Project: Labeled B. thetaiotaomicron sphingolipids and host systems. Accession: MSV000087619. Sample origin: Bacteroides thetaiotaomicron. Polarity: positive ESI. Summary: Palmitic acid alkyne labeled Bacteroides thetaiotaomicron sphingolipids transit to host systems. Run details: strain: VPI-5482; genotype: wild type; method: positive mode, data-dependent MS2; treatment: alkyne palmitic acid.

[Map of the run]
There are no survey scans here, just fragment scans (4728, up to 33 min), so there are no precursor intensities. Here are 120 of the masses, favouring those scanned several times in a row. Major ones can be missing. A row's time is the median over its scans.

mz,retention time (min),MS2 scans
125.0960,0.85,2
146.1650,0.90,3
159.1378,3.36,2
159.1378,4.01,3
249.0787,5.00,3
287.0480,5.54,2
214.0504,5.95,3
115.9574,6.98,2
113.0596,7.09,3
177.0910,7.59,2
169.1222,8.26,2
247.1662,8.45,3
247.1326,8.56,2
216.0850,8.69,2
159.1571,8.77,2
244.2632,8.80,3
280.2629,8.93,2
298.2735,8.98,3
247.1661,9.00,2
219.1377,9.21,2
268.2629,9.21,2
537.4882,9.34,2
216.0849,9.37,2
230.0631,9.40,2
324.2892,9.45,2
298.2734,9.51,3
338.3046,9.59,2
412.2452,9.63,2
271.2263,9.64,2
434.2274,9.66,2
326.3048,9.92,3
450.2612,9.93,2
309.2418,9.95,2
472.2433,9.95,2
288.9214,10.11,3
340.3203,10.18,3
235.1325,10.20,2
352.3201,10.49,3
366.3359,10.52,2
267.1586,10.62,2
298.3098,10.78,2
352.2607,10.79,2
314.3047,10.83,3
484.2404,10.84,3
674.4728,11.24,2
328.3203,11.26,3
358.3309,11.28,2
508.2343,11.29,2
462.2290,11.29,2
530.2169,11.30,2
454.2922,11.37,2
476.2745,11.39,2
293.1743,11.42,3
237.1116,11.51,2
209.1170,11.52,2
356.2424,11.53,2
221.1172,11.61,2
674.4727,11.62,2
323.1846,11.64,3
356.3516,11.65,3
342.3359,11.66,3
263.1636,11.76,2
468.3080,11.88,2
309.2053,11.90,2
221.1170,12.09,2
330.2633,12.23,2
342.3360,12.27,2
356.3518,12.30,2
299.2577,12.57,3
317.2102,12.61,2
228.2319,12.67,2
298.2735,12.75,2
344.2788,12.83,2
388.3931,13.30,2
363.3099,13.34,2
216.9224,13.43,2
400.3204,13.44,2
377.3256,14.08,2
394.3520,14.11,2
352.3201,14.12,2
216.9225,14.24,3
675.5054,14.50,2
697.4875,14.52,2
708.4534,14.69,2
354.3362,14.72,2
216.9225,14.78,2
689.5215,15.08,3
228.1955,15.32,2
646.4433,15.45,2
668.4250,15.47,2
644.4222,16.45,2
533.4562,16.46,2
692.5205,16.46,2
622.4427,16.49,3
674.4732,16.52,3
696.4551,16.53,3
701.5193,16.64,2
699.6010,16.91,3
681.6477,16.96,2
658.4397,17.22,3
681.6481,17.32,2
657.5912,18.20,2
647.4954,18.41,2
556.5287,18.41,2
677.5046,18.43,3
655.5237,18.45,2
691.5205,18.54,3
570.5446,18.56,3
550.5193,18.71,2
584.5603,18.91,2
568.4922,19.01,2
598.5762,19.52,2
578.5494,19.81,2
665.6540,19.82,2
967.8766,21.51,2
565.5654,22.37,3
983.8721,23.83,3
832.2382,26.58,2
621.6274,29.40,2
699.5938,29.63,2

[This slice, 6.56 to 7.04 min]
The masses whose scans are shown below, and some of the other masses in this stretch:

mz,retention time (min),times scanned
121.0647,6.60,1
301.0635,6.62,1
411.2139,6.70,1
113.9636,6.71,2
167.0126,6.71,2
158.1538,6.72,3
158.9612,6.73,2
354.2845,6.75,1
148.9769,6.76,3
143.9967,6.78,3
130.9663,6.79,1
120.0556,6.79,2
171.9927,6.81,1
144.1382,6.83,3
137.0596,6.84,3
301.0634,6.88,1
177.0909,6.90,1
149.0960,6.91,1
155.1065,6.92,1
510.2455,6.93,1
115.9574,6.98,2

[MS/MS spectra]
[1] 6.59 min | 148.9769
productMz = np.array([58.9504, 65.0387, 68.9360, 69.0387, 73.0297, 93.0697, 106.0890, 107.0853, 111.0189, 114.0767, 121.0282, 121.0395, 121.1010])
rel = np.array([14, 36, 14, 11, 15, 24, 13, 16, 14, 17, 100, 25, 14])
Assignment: Unknown.

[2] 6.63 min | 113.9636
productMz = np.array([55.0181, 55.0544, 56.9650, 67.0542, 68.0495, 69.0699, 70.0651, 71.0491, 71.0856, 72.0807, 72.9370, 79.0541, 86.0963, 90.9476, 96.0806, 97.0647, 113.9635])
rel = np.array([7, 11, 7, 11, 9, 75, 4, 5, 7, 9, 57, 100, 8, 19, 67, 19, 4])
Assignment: Probably not a sample metabolite as such: iron adduct ion, FeC2H4NO+. Confidence 0.97.

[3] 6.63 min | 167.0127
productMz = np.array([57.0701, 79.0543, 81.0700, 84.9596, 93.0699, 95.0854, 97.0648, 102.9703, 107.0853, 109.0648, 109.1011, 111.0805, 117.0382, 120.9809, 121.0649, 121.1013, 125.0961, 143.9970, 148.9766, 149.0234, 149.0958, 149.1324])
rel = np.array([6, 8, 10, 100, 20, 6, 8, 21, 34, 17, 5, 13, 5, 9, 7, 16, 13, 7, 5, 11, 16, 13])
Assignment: Probably not a sample metabolite as such: calcium adduct ion, CaC5H7N2O2+. Confidence 0.52.

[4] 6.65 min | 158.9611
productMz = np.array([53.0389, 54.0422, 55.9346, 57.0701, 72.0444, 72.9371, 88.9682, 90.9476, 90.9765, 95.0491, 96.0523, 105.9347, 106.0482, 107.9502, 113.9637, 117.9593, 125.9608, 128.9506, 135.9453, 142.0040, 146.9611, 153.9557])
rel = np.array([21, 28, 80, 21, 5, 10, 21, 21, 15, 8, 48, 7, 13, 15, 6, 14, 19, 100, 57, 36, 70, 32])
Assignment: Likely inorganic or metal-containing ion. Confidence 0.80.

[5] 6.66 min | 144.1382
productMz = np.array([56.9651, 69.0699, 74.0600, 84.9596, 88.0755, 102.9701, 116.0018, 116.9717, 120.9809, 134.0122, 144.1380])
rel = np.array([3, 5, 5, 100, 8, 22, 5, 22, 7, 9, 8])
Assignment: Best ion formula, uncertain: C8H18NO+. Much of the strong signal is not assigned to this ion.

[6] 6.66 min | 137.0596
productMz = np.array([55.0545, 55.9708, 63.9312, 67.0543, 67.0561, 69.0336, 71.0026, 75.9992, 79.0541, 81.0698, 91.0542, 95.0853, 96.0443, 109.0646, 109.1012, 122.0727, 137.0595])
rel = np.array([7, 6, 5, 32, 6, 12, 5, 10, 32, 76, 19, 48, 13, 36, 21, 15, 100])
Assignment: Composition C8H9O2+; not identified further. Confidence 1.00.
Peak formulas, by exact mass:
- 55.0545 C4H7+ (loss of C4H2O2)
- 67.0543 C5H7+ (loss of C3H2O2)
- 69.0336 C4H5O+ (loss of C4H4O)
- 79.0541 C6H7+ (loss of C2H2O2)
- 81.0698 C6H9+ (loss of C2O2)
- 91.0542 C7H7+ (loss of CH2O2)
- 109.0646 C7H9O+ (loss of CO)
- 137.0595 C8H9O2+ (precursor)

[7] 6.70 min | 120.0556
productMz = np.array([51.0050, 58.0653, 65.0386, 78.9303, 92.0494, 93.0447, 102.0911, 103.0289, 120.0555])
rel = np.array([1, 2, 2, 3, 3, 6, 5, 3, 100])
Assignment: Ion C6H6N3+, likely [M+H]+ of C6H5N3; structure open.

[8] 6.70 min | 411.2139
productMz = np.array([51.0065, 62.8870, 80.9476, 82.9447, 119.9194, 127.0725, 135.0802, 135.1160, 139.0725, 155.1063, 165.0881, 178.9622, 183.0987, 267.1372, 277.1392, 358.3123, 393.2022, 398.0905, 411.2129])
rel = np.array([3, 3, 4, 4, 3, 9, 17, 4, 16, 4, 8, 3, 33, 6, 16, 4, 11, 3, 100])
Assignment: Ion C21H27N6O3+, likely [M+H]+ of C21H26N6O3; structure open. Confidence 0.89. Class: Benzene and substituted derivatives.
Peak formulas, by exact mass:
- 135.0802 C9H11O+
- 135.1160 C10H15+
- 155.1063 C9H15O2+
- 165.0881 C6H9N6+
- 183.0987 C6H11N6O+
- 393.2022 C21H25N6O2+ (loss of H2O)
- 411.2129 C21H27N6O3+ (precursor)
Ranked candidates for C21H26N6O3 [M+H]+:
- CC(C)(c1ccc(O)cc1)c1ccc(OCC(O)CNc2nc(N)nc(N)n2)cc1 (in silico) (0.21)
- none of these (0.79)

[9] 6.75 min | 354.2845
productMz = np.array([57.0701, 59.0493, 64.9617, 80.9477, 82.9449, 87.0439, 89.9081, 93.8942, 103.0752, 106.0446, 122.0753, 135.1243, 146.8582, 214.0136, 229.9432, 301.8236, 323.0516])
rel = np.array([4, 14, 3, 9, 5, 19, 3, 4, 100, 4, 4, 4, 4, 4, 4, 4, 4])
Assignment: Low-mass fragments fit 103.0752 C5H11O2+, 87.0439 C4H7O2+, 59.0493 C3H7O+.

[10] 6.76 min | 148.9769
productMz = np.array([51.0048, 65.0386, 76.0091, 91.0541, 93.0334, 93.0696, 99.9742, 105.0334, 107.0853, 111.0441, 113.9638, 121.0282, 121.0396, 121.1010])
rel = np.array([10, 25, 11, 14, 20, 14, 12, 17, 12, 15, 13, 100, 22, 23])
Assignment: Not annotated.

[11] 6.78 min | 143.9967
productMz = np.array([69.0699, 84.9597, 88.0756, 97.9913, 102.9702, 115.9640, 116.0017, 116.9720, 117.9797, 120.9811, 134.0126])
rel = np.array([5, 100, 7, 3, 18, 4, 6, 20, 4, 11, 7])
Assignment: Likely inorganic or metal-containing ion. Confidence 0.80.

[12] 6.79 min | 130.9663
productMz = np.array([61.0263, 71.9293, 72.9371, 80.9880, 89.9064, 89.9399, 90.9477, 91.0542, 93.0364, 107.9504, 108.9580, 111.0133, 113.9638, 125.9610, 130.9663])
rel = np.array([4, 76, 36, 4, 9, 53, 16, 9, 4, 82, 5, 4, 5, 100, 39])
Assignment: Likely inorganic or metal-containing ion. Confidence 0.80.

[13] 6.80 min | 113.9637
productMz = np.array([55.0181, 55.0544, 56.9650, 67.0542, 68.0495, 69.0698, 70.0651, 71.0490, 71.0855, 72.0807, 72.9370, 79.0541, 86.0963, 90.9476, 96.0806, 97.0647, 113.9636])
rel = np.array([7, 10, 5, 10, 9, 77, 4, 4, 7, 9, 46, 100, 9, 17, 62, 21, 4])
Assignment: Probably not a sample metabolite as such: iron adduct ion, FeC2H4NO+. Confidence 0.97.

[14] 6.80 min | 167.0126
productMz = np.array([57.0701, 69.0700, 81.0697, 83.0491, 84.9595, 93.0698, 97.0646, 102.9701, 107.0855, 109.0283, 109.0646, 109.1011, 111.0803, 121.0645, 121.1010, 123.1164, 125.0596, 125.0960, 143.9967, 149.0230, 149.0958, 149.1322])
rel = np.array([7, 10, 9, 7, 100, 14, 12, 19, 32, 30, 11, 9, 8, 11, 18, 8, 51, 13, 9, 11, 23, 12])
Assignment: No confident match or formula.

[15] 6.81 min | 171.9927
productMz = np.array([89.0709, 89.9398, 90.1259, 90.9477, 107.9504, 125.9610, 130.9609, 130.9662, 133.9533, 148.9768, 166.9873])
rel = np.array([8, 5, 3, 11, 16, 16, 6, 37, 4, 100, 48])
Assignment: Likely inorganic or metal-containing ion. Confidence 0.80.

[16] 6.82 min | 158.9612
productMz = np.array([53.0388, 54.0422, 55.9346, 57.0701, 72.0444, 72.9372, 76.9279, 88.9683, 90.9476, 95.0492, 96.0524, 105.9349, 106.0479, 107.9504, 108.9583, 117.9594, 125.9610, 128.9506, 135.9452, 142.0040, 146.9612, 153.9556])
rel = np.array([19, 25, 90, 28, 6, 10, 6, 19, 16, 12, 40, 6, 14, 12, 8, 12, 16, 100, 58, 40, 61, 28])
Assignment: Likely inorganic or metal-containing ion. Confidence 0.80.

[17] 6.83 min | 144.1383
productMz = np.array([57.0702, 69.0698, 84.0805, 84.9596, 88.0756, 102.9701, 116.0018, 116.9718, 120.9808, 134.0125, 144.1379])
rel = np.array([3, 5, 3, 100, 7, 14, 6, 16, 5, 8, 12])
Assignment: Best ion formula, uncertain: C8H18NO+. Much of the strong signal is not assigned to this ion.

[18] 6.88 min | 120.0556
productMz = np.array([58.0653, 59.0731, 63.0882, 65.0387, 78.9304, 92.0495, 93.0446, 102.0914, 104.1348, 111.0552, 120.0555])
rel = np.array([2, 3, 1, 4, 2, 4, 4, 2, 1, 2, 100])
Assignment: Ion C6H6N3+, likely [M+H]+ of C6H5N3; structure open.

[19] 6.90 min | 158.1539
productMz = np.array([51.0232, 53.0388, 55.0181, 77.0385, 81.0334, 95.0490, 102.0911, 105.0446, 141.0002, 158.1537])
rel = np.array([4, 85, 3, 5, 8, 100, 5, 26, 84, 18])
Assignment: Best ion formula, uncertain: C9H20NO+. Much of the strong signal is not assigned to this ion.

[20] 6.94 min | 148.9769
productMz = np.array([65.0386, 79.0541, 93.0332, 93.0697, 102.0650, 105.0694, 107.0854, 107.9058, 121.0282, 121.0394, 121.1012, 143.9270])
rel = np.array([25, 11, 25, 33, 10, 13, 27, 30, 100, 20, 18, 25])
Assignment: Not annotated.

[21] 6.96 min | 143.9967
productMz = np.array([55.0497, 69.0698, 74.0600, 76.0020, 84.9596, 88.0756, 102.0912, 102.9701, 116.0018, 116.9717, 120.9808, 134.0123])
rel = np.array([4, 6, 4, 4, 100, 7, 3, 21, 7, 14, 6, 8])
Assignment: Likely inorganic or metal-containing ion. A better scan would help confirm this. Confidence 0.78.

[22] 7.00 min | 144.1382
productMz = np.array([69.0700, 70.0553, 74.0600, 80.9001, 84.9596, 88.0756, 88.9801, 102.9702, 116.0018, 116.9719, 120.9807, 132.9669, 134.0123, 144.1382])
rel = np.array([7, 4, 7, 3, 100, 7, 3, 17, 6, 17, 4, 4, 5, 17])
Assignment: Best ion formula, uncertain: C8H18NO+. Much of the strong signal is not assigned to this ion.

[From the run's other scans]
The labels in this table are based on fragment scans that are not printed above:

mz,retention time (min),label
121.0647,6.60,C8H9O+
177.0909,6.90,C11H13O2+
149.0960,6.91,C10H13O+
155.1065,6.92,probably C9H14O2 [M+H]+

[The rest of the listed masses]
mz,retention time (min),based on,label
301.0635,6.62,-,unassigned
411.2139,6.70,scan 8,probably C21H26N6O3 [M+H]+
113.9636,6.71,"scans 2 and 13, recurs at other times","probably an iron adduct ion (perhaps background, or a peak's tail)"
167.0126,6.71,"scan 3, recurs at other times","probably a calcium adduct ion (perhaps background, or a peak's tail)"
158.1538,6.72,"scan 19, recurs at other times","tentatively C9H20NO+ (the spectrum may be mixed) (perhaps background, or a peak's tail)"
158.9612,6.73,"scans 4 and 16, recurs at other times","probably an inorganic or metal-containing ion (perhaps background, or a peak's tail)"
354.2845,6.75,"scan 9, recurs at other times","unassigned (perhaps background, or a peak's tail)"
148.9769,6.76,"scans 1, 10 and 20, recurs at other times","unassigned (perhaps background, or a peak's tail)"
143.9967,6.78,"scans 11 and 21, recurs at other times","probably an inorganic or metal-containing ion (perhaps background, or a peak's tail)"
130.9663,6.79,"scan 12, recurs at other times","probably an inorganic or metal-containing ion (perhaps background, or a peak's tail)"
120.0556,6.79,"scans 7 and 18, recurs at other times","probably C6H5N3 [M+H]+ (perhaps background, or a peak's tail)"
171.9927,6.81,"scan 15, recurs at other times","probably an inorganic or metal-containing ion (perhaps background, or a peak's tail)"
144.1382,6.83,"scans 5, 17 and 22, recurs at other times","tentatively C8H18NO+ (the spectrum may be mixed) (perhaps background, or a peak's tail)"
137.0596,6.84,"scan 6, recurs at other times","C8H9O2+ (perhaps background, or a peak's tail)"
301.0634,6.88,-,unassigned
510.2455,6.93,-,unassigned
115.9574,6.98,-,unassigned